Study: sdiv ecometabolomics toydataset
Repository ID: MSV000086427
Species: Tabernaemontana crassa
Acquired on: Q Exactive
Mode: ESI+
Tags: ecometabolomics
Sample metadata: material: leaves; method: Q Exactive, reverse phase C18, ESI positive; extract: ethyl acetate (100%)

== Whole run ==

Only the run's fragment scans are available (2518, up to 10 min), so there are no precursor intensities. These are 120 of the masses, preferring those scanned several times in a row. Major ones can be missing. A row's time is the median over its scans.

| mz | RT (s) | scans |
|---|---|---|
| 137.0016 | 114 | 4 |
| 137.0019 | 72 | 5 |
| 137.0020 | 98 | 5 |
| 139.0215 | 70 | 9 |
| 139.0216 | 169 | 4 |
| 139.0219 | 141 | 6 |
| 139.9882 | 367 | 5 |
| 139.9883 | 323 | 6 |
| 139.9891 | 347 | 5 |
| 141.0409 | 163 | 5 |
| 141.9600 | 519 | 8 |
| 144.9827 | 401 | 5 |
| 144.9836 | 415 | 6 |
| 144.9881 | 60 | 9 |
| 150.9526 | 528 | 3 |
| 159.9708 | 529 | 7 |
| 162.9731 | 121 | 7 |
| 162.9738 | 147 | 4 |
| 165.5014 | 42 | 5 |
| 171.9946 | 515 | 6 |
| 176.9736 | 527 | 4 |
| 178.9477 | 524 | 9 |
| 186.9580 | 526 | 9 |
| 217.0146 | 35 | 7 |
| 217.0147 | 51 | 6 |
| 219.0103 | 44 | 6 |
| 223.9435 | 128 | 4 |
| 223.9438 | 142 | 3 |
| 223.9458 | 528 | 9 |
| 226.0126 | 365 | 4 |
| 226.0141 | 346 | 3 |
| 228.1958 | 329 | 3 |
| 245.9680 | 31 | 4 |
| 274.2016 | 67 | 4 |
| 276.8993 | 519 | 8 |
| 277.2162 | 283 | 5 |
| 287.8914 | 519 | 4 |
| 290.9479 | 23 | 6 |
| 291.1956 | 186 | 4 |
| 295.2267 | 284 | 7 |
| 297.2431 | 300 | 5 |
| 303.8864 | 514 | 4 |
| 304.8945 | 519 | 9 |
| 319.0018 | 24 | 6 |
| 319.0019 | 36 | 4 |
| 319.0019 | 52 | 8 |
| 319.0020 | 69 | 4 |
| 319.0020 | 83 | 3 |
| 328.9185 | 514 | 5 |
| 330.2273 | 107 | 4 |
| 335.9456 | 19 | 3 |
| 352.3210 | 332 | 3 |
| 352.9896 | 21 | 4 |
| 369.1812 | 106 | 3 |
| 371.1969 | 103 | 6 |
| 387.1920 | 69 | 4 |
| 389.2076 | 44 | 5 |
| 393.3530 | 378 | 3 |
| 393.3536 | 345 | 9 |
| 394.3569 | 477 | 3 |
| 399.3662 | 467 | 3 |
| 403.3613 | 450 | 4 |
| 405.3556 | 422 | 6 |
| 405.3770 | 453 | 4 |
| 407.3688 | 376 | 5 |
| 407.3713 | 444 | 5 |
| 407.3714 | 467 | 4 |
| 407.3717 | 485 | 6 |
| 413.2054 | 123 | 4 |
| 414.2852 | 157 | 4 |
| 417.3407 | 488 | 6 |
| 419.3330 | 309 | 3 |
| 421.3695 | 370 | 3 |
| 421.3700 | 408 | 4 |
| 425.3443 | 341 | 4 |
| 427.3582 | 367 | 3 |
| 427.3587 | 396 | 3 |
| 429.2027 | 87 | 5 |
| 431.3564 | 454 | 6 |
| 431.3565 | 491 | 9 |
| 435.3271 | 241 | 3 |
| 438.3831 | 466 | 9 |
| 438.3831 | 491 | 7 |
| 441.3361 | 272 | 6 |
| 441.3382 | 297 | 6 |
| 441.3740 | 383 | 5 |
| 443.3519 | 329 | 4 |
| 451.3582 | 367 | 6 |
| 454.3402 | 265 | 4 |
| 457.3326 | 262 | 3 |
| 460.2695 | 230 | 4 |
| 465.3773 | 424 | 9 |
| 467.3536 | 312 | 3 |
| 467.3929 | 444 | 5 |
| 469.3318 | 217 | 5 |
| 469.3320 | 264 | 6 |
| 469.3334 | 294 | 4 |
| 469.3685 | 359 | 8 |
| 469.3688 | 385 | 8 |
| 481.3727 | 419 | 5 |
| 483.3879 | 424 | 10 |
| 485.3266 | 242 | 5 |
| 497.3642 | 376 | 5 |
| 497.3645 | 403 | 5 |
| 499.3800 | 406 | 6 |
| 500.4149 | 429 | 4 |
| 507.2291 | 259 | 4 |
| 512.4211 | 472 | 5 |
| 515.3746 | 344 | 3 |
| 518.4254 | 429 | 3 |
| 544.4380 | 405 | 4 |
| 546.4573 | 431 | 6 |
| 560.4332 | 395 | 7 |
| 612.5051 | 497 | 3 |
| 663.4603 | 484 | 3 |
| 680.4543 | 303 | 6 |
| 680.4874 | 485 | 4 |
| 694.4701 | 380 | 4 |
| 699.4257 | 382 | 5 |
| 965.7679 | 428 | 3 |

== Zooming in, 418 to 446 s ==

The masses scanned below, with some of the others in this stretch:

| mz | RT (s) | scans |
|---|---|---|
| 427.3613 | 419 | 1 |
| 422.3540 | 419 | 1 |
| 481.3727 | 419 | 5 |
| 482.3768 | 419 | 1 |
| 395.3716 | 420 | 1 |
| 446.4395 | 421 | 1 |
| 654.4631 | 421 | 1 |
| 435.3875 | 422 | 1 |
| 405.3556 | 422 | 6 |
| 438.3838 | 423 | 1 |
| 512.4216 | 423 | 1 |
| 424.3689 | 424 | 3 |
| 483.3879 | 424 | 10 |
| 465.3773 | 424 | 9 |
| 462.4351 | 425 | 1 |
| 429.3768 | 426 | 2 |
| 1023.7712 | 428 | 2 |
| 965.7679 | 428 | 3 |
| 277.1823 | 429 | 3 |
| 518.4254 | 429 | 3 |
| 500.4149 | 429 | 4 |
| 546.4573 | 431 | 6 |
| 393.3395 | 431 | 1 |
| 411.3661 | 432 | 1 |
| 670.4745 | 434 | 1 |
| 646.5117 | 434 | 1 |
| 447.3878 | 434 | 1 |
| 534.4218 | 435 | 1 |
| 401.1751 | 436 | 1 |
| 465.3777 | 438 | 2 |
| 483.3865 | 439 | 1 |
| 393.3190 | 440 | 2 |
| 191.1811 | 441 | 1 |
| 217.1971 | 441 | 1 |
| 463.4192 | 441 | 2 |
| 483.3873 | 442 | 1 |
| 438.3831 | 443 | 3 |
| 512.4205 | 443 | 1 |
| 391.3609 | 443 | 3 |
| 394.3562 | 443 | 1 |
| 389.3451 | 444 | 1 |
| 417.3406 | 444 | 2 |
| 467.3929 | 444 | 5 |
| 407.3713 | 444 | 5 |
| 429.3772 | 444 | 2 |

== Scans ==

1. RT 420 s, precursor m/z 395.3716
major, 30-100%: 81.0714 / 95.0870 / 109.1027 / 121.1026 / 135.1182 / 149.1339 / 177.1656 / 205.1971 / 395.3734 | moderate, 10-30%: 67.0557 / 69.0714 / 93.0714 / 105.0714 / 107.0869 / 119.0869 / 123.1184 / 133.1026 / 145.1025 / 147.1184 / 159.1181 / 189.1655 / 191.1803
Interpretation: Fragments with one fitting formula: 159.1181 C12H15+, 149.1339 C11H17+, 147.1184 C11H15+, 145.1025 C11H13+, 135.1182 C10H15+, 133.1026 C10H13+, 123.1184 C9H15+, 119.0869 C9H11+, 109.1027 C8H13+, 107.0869 C8H11+, 95.0870 C7H11+, 93.0714 C7H9+, 81.0714 C6H9+, 69.0714 C5H9+, 67.0557 C5H7+.

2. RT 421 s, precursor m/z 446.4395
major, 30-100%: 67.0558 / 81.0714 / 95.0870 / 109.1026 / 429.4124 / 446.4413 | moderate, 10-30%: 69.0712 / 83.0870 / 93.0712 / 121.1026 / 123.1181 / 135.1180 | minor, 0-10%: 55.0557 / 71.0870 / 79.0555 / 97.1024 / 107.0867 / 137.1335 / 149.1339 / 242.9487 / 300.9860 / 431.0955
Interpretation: Tentative composition C30H56NO+.
Peaks: 446.4413 C30H56NO+ (precursor) | 429.4124 C30H53O+ (NH3 lost) | 149.1339 C11H17+ | 137.1335 C10H17+ | 135.1180 C10H15+ | 123.1181 C9H15+ | 109.1026 C8H13+ | 107.0867 C8H11+ | 97.1024 C7H13+ | 95.0870 C7H11+ | 93.0712 C7H9+ | 83.0870 C6H11+ | 81.0714 C6H9+ | 79.0555 C6H7+ | 71.0870 C5H11+ | 69.0712 C5H9+ | 67.0558 C5H7+ | 55.0557 C4H7+

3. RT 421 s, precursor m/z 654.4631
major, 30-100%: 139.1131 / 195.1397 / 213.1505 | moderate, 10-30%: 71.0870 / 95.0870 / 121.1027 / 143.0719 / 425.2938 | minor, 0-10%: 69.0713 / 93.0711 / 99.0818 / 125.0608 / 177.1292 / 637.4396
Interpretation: Fragments with one fitting formula: 99.0818 C6H11O+, 95.0870 C7H11+, 93.0711 C7H9+, 71.0870 C5H11+. Formula candidates: C42H60N3O3+, score 0.15; C36H64NO9+, score 0.10.

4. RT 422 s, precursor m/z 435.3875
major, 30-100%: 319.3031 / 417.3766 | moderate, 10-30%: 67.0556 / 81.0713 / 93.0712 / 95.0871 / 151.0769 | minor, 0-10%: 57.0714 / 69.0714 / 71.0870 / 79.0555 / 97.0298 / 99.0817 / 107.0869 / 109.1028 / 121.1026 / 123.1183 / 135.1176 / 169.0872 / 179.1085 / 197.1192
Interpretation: Losses from the precursor: H2O to 417.3766. Formula candidates: C28H51O3+, score 0.88. The first would be C28H50O3 as [M+H]+. Under C28H51O3+: fragments: 417.3766 C28H49O2+, 319.3031 C22H39O+, 197.1192 C11H17O3+, 179.1085 C11H15O2+, 169.0872 C9H13O3+, 151.0769 C9H11O2+, 109.1028 C8H13+, 95.0871 C7H11+, 93.0712 C7H9+, 81.0713 C6H9+, 79.0555 C6H7+, 71.0870 C5H11+, 67.0556 C5H7+.

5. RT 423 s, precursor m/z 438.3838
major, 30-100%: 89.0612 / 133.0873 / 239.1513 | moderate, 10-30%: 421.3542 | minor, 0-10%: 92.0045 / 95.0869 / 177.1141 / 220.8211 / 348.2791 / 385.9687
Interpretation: Tentative composition C23H52NO6+. A better scan would help confirm this.
Structure candidates for C23H48O6 [M+NH4]+, most likely first: 2-[2-[2-[2-(2-tridecoxyethoxy)ethoxy]ethoxy]ethoxy]ethanol, CCCCCCCCCCCCCOCCOCCOCCOCCOCCO 12% | CCCCCCCCCCCC(C)OCCOCCOCCOCCOCCO (in silico) 3% | something else 85%
Peaks: 421.3542 C23H49O6+ (NH3 lost) | 239.1513 C10H23O6+ | 95.0869 C7H11+

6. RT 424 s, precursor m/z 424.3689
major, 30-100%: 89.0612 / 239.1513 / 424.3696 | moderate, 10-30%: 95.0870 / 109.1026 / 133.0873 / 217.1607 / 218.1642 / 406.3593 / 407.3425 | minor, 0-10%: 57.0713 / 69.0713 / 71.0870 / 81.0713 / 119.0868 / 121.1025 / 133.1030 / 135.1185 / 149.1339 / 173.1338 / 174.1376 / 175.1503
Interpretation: Losses from the precursor: NH3 to 407.3425, H2O to 406.3593. Fragments with one fitting formula: 173.1338 C13H17+, 149.1339 C11H17+, 135.1185 C10H15+, 119.0868 C9H11+, 109.1026 C8H13+, 95.0870 C7H11+, 89.0612 C4H9O2+, 81.0713 C6H9+, 71.0870 C5H11+, 69.0713 C5H9+, 57.0713 C4H9+. Possible markers: 89.0612 (polyethylene glycol unit).

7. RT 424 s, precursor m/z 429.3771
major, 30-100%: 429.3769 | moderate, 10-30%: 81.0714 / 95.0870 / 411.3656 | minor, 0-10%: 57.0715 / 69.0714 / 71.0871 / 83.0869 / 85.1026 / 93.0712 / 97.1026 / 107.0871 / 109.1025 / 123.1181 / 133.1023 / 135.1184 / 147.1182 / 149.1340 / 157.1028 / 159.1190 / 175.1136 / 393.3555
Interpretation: [M+H]+ of C29H48O2; a weak lead is CCC(CCC(C)C1CCC2C3C(=O)C=C4CC(O)CCC4(C)C3CCC12C)C(C)C or something close to it. Likely class: Steroids and steroid derivatives.
Structure candidates for C29H48O2 [M+H]+, most likely first: CCC(CCC(C)C1CCC2C3C(=O)C=C4CC(O)CCC4(C)C3CCC12C)C(C)C 46% | Stigmastane-3,6-dione, CCC(CCC(C)C1CCC2C3CC(=O)C4CC(=O)CCC4(C)C3CCC12C)C(C)C 8% | CCC(CCC(C)C1CCC2C3C(C=O)=C4CC(O)CCC4(C)C3CCC12C)C(C)C 4% | CCC(CCC(C)C1CCC2C3C(=O)C(=O)C4CCCCC4(C)C3CCC12C)C(C)C 3% | something else 39%
Peaks: 429.3769 C29H49O2+ (precursor) | 411.3656 C29H47O+ (H2O lost) | 393.3555 C29H45+ (2 H2O lost) | 175.1136 C12H15O+ | 157.1028 C12H13+ | 149.1340 C11H17+ | 147.1182 C11H15+ | 135.1184 C10H15+ | 133.1023 C10H13+ | 123.1181 C9H15+ | 109.1025 C8H13+ | 107.0871 C8H11+ | 97.1026 C7H13+ | 95.0870 C7H11+ | 93.0712 C7H9+ | 85.1026 C6H13+ | 83.0869 C6H11+ | 81.0714 C6H9+ | 71.0871 C5H11+ | 69.0714 C5H9+ | 57.0715 C4H9+

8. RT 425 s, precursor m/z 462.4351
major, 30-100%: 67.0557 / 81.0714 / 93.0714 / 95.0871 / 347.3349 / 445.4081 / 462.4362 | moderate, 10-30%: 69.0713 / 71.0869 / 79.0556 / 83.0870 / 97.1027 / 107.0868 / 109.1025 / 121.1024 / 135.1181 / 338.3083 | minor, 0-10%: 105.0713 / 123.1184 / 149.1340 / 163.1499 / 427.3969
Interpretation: Ion formula C30H56NO2+; adduct and structure open. Likely class: Fatty Acyls.
Peaks: 462.4362 C30H56NO2+ (precursor) | 445.4081 C30H53O2+ (NH3 lost) | 427.3969 C30H51O+ (H2O + NH3 lost) | 347.3349 C24H43O+ | 338.3083 C21H40NO2+ | 163.1499 C12H19+ | 149.1340 C11H17+ | 135.1181 C10H15+ | 123.1184 C9H15+ | 109.1025 C8H13+ | 107.0868 C8H11+ | 105.0713 C8H9+ | 97.1027 C7H13+ | 95.0871 C7H11+ | 93.0714 C7H9+ | 83.0870 C6H11+ | 81.0714 C6H9+ | 79.0556 C6H7+ | 71.0869 C5H11+ | 69.0713 C5H9+ | 67.0557 C5H7+

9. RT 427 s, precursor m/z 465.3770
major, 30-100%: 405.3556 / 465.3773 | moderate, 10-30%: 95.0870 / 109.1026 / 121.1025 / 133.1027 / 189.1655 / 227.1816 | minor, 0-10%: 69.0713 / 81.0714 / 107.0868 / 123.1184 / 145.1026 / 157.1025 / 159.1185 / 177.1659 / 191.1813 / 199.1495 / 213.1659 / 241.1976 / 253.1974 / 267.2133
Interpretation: Ion formula C32H49O2+; adduct and structure open.
Peaks: 465.3773 C32H49O2+ (precursor) | 405.3556 C30H45+ (C2H4O2 lost) | 267.2133 C20H27+ | 253.1974 C19H25+ | 241.1976 C18H25+ | 227.1816 C17H23+ | 213.1659 C16H21+ | 199.1495 C15H19+ | 191.1813 C14H23+ | 189.1655 C14H21+ | 177.1659 C13H21+ | 159.1185 C12H15+ | 157.1025 C12H13+ | 145.1026 C11H13+ | 133.1027 C10H13+ | 123.1184 C9H15+ | 109.1026 C8H13+ | 107.0868 C8H11+ | 95.0870 C7H11+ | 81.0714 C6H9+ | 69.0713 C5H9+

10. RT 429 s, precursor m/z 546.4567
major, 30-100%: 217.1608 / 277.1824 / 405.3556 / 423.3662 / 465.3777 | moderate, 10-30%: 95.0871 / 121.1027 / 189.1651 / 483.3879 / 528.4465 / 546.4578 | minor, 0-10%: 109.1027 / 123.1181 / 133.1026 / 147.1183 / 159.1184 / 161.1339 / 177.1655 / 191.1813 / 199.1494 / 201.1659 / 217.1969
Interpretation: Ion formula C34H60NO4+; adduct and structure open.
Peaks: 546.4578 C34H60NO4+ (precursor) | 528.4465 C34H58NO3+ (H2O lost) | 483.3879 C32H51O3+ | 465.3777 C32H49O2+ | 277.1824 C17H25O3+ | 217.1969 C16H25+ | 217.1608 C15H21O+ | 201.1659 C15H21+ | 199.1494 C15H19+ | 191.1813 C14H23+ | 189.1651 C14H21+ | 177.1655 C13H21+ | 161.1339 C12H17+ | 159.1184 C12H15+ | 147.1183 C11H15+ | 133.1026 C10H13+ | 123.1181 C9H15+ | 109.1027 C8H13+ | 95.0871 C7H11+

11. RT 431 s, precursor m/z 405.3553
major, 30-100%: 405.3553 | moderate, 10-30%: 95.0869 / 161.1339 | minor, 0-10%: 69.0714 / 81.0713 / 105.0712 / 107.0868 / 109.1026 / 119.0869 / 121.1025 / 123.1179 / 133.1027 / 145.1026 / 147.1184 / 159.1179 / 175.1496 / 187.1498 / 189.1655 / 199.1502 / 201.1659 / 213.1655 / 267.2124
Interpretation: Ion formula C30H45+; adduct and structure open.
Peaks: 405.3553 C30H45+ (precursor) | 267.2124 C20H27+ | 213.1655 C16H21+ | 201.1659 C15H21+ | 199.1502 C15H19+ | 189.1655 C14H21+ | 187.1498 C14H19+ | 175.1496 C13H19+ | 161.1339 C12H17+ | 159.1179 C12H15+ | 147.1184 C11H15+ | 145.1026 C11H13+ | 133.1027 C10H13+ | 123.1179 C9H15+ | 119.0869 C9H11+ | 109.1026 C8H13+ | 107.0868 C8H11+ | 105.0712 C8H9+ | 95.0869 C7H11+ | 81.0713 C6H9+ | 69.0714 C5H9+

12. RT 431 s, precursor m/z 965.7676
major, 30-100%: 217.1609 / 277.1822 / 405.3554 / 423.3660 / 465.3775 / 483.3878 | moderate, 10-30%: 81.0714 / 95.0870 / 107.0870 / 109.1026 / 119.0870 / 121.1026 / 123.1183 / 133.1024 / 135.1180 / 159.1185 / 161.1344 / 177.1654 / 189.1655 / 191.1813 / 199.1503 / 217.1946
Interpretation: Possibly a dimer of the ion at 483.3878. Fragments with one fitting formula: 159.1185 C12H15+, 135.1180 C10H15+, 133.1024 C10H13+, 123.1183 C9H15+, 119.0870 C9H11+, 109.1026 C8H13+, 107.0870 C8H11+, 95.0870 C7H11+, 81.0714 C6H9+.

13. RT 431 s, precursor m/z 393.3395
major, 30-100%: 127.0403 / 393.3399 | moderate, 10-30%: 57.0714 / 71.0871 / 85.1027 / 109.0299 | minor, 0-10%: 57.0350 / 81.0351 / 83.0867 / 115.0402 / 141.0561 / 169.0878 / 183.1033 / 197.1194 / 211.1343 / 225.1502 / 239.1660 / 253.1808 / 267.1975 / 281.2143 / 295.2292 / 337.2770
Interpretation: Tentative composition C25H45O3+. A better scan would help confirm this.
Peaks: 393.3399 C25H45O3+ (precursor) | 281.2143 C17H29O3+ | 267.1975 C16H27O3+ | 253.1808 C15H25O3+ | 239.1660 C14H23O3+ | 225.1502 C13H21O3+ | 211.1343 C12H19O3+ | 197.1194 C11H17O3+ | 183.1033 C10H15O3+ | 169.0878 C9H13O3+ | 141.0561 C7H9O3+ | 127.0403 C6H7O3+ | 115.0402 C5H7O3+ | 109.0299 C6H5O2+ | 85.1027 C6H13+ | 83.0867 C6H11+ | 81.0351 C5H5O+ | 71.0871 C5H11+ | 57.0714 C4H9+ | 57.0350 C3H5O+

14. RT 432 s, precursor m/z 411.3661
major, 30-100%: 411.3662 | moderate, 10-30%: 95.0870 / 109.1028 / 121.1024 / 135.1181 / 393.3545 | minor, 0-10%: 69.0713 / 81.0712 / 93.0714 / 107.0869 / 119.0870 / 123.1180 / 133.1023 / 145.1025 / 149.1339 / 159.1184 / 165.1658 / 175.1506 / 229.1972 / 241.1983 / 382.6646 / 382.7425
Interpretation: Ion C29H47O+, likely [M+H]+ of C29H46O; structure open. Likely class: Steroids and steroid derivatives. A better scan would help confirm this.
Peaks: 411.3662 C29H47O+ (precursor) | 393.3545 C29H45+ (H2O lost) | 229.1972 C17H25+ | 165.1658 C12H21+ | 159.1184 C12H15+ | 149.1339 C11H17+ | 145.1025 C11H13+ | 135.1181 C10H15+ | 133.1023 C10H13+ | 123.1180 C9H15+ | 119.0870 C9H11+ | 109.1028 C8H13+ | 107.0869 C8H11+ | 95.0870 C7H11+ | 93.0714 C7H9+ | 81.0712 C6H9+ | 69.0713 C5H9+

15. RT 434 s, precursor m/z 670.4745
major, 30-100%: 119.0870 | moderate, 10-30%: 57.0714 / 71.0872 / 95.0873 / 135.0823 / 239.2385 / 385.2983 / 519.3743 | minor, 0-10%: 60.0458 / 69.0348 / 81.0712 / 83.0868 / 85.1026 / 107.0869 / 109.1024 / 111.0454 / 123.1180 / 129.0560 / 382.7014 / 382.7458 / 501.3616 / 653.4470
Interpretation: Ion C40H64NO7+, likely [M+NH4]+ of C40H60O7; structure open.
Peaks: 653.4470 C40H61O7+ (NH3 lost) | 501.3616 C31H49O5+ | 385.2983 C22H41O5+ | 239.2385 C16H31O+ | 135.0823 C9H11O+ | 129.0560 C6H9O3+ | 123.1180 C9H15+ | 119.0870 C9H11+ | 111.0454 C6H7O2+ | 109.1024 C8H13+ | 107.0869 C8H11+ | 95.0873 C7H11+ | 85.1026 C6H13+ | 83.0868 C6H11+ | 81.0712 C6H9+ | 71.0872 C5H11+ | 69.0348 C4H5O+ | 57.0714 C4H9+

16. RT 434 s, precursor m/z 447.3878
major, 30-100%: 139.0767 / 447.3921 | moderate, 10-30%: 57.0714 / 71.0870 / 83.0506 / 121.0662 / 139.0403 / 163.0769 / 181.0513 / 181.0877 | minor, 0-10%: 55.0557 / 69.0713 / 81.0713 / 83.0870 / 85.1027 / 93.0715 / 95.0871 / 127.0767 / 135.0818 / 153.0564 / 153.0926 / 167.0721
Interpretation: Fragments with one fitting formula: 121.0662 C8H9O+, 95.0871 C7H11+, 93.0715 C7H9+, 85.1027 C6H13+, 83.0870 C6H11+, 83.0506 C5H7O+, 81.0713 C6H9+, 71.0870 C5H11+, 69.0713 C5H9+, 57.0714 C4H9+, 55.0557 C4H7+.

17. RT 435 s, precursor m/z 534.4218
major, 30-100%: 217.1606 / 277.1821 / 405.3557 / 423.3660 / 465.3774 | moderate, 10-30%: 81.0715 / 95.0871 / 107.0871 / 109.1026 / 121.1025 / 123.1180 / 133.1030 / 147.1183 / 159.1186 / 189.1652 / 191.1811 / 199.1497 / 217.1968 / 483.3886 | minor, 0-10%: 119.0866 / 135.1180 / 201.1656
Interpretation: Fragments with one fitting formula: 159.1186 C12H15+, 147.1183 C11H15+, 135.1180 C10H15+, 123.1180 C9H15+, 119.0866 C9H11+, 109.1026 C8H13+, 107.0871 C8H11+, 95.0871 C7H11+, 81.0715 C6H9+. Formula candidates: C29H60NO5S+, score 0.09.

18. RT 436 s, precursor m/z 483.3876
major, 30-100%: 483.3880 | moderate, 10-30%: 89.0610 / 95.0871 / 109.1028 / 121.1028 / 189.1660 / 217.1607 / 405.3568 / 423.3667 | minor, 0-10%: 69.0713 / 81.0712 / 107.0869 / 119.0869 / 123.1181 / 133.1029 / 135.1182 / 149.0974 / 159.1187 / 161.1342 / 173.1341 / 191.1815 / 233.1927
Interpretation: Ion formula C32H51O3+; adduct and structure open. Likely class: Prenol lipids.
Peaks: 483.3880 C32H51O3+ (precursor) | 423.3667 C30H47O+ (C2H4O2 lost) | 405.3568 C30H45+ (C2H6O3 lost) | 233.1927 C16H25O+ | 217.1607 C15H21O+ | 191.1815 C14H23+ | 189.1660 C14H21+ | 173.1341 C13H17+ | 161.1342 C12H17+ | 159.1187 C12H15+ | 149.0974 C10H13O+ | 135.1182 C10H15+ | 133.1029 C10H13+ | 123.1181 C9H15+ | 119.0869 C9H11+ | 109.1028 C8H13+ | 107.0869 C8H11+ | 95.0871 C7H11+ | 81.0712 C6H9+ | 69.0713 C5H9+

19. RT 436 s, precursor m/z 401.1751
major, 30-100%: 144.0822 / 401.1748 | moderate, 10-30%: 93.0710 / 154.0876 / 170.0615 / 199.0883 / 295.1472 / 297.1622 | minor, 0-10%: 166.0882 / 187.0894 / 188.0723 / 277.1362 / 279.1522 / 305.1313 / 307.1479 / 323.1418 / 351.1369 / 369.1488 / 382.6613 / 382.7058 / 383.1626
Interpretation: Fragments with one fitting formula: 144.0822 C10H10N+, 93.0710 C7H9+. Formula candidates: C18H29N2O6S+, score 0.37; C21H26ClN4O2+, score 0.14.

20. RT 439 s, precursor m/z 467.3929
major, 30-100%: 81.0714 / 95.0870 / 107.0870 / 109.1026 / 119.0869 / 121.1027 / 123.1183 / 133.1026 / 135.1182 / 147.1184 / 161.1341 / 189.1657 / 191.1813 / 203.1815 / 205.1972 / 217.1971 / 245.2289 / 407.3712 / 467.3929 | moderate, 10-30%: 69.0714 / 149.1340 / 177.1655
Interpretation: Ion formula C32H51O2+; adduct and structure open. Likely class: Prenol lipids.
Peaks: 467.3929 C32H51O2+ (precursor) | 407.3712 C30H47+ (C2H4O2 lost) | 245.2289 C18H29+ | 217.1971 C16H25+ | 205.1972 C15H25+ | 203.1815 C15H23+ | 191.1813 C14H23+ | 189.1657 C14H21+ | 177.1655 C13H21+ | 161.1341 C12H17+ | 149.1340 C11H17+ | 147.1184 C11H15+ | 135.1182 C10H15+ | 133.1026 C10H13+ | 123.1183 C9H15+ | 119.0869 C9H11+ | 109.1026 C8H13+ | 107.0870 C8H11+ | 95.0870 C7H11+ | 81.0714 C6H9+ | 69.0714 C5H9+

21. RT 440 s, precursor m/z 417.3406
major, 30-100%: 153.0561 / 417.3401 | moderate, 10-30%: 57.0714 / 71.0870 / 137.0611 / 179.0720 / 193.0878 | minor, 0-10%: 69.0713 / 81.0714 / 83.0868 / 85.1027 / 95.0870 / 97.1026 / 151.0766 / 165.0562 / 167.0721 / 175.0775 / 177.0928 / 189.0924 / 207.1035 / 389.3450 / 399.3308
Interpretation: Ion formula C27H45O3+; adduct and structure open.
Peaks: 417.3401 C27H45O3+ (precursor) | 399.3308 C27H43O2+ (H2O lost) | 389.3450 C26H45O2+ (CO lost) | 207.1035 C12H15O3+ | 193.0878 C11H13O3+ | 189.0924 C12H13O2+ | 179.0720 C10H11O3+ | 175.0775 C11H11O2+ | 167.0721 C9H11O3+ | 153.0561 C8H9O3+ | 151.0766 C9H11O2+ | 137.0611 C8H9O2+ | 97.1026 C7H13+ | 85.1027 C6H13+ | 83.0868 C6H11+ | 81.0714 C6H9+ | 71.0870 C5H11+ | 69.0713 C5H9+ | 57.0714 C4H9+

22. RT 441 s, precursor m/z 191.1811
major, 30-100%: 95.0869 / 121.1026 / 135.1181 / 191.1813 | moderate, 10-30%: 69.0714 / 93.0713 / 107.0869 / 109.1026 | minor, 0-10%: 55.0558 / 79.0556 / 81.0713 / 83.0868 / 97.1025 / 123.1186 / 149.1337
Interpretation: Ion formula C14H23+; adduct and structure open.
Peaks: 191.1813 C14H23+ (precursor) | 149.1337 C11H17+ (C3H6 lost) | 135.1181 C10H15+ (C4H8 lost) | 123.1186 C9H15+ (C5H8 lost) | 109.1026 C8H13+ (C6H10 lost) | 107.0869 C8H11+ (C6H12 lost) | 97.1025 C7H13+ (C7H10 lost) | 95.0869 C7H11+ (C7H12 lost) | 93.0713 C7H9+ (C7H14 lost) | 83.0868 C6H11+ | 81.0713 C6H9+ | 69.0714 C5H9+ | 55.0558 C4H7+

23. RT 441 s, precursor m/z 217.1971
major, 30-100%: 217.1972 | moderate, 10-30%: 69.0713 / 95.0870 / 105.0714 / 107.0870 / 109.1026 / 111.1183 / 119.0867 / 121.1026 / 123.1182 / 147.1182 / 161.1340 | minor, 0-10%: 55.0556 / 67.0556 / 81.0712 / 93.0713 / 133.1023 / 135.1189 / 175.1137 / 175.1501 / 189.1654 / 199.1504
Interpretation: Ion formula C16H25+; adduct and structure open.
Peaks: 217.1972 C16H25+ (precursor) | 189.1654 C14H21+ (C2H4 lost) | 175.1501 C13H19+ (C3H6 lost) | 161.1340 C12H17+ (C4H8 lost) | 147.1182 C11H15+ (C5H10 lost) | 133.1023 C10H13+ (C6H12 lost) | 123.1182 C9H15+ (C7H10 lost) | 119.0867 C9H11+ (C7H14 lost) | 111.1183 C8H15+ | 109.1026 C8H13+ | 107.0870 C8H11+ | 105.0714 C8H9+ | 95.0870 C7H11+ | 93.0713 C7H9+ | 81.0712 C6H9+ | 69.0713 C5H9+ | 67.0556 C5H7+ | 55.0556 C4H7+

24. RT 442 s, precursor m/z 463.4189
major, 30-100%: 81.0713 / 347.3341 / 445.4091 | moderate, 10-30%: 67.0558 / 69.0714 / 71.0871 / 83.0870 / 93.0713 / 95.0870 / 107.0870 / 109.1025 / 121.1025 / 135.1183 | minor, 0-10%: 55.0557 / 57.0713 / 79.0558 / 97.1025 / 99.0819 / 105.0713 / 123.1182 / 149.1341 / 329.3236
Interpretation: Losses from the precursor: H2O to 445.4091. Formula candidates: C30H55O3+, score 0.85. The first would be C30H54O3 as [M+H]+. Under C30H55O3+: assigned product ions: 445.4091 C30H53O2+, 347.3341 C24H43O+, 329.3236 C24H41+, 149.1341 C11H17+, 135.1183 C10H15+, 123.1182 C9H15+, 109.1025 C8H13+, 107.0870 C8H11+, 105.0713 C8H9+, 99.0819 C6H11O+, 97.1025 C7H13+, 95.0870 C7H11+, 93.0713 C7H9+, 83.0870 C6H11+, 81.0713 C6H9+, 79.0558 C6H7+, 71.0871 C5H11+, 69.0714 C5H9+, 67.0558 C5H7+, 57.0713 C4H9+, 55.0557 C4H7+.

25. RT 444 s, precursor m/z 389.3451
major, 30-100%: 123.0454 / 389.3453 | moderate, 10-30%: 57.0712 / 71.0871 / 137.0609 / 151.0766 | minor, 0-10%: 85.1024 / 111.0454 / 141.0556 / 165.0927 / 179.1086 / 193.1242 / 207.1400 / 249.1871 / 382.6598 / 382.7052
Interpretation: Fragments with one fitting formula: 111.0454 C6H7O2+, 71.0871 C5H11+, 57.0712 C4H9+.

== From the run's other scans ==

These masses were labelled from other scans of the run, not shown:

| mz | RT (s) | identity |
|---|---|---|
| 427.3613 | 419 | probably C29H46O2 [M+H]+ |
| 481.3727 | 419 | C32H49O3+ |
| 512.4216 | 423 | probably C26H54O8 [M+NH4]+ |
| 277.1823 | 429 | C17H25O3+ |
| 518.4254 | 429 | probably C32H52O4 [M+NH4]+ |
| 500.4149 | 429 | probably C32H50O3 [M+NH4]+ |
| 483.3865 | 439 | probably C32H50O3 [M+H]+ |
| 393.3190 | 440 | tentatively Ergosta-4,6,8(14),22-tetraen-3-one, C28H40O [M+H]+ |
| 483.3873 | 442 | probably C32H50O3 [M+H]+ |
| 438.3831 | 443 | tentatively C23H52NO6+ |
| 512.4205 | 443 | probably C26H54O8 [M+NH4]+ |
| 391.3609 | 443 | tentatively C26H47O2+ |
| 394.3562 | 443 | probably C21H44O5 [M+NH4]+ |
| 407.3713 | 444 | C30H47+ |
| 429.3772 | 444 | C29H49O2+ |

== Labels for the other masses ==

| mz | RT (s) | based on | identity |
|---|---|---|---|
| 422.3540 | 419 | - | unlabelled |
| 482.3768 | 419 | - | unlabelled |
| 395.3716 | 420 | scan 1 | unlabelled |
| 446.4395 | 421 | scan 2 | tentatively C30H56NO+ |
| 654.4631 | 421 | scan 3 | unlabelled |
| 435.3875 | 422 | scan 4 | unlabelled |
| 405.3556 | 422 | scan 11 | C30H45+ |
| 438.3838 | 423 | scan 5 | tentatively C23H52NO6+ |
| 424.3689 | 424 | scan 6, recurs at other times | unlabelled (perhaps background, or a peak's tail) |
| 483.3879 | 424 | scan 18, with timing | probably [M+H-H2O]+ of the molecule that gives 518.4254 (C32H52O4) |
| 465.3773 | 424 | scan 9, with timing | probably [M+H-2H2O]+ of the molecule that gives 518.4254 (C32H52O4) |
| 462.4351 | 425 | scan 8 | C30H56NO2+ |
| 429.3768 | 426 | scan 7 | tentatively CCC(CCC(C)C1CCC2C3C(=O)C=C4CC(O)CCC4(C)C3CCC12C)C(C)C or an isomer, C29H48O2 [M+H]+ |
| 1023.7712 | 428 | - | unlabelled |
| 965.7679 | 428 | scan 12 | unlabelled |
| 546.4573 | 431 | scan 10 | C34H60NO4+ |
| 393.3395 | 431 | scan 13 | tentatively C25H45O3+ |
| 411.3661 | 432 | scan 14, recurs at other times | probably C29H46O [M+H]+ (perhaps background, or a peak's tail) |
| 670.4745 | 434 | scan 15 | probably C40H60O7 [M+NH4]+ |
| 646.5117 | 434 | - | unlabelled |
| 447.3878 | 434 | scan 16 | unlabelled |
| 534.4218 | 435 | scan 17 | unlabelled |
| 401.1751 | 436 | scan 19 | unlabelled |
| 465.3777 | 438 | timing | probably [M+H-H2O]+ of the molecule that gives 483.3865 (C32H50O3) |
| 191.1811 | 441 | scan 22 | C14H23+ |
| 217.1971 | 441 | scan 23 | C16H25+ |
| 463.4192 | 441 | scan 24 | unlabelled |
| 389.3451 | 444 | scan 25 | unlabelled |
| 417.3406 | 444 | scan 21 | C27H45O3+ |
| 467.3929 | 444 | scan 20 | C32H51O2+ |

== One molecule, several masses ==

- At 429 s, 3 masses probably come from one molecule, C32H52O4: 518.4254 [M+NH4]+, 483.3879 [M+H-H2O]+ and 465.3773 [M+H-2H2O]+.
- At 439 s, 2 masses probably come from one molecule, C32H50O3: 483.3865 [M+H]+ and 465.3777 [M+H-H2O]+.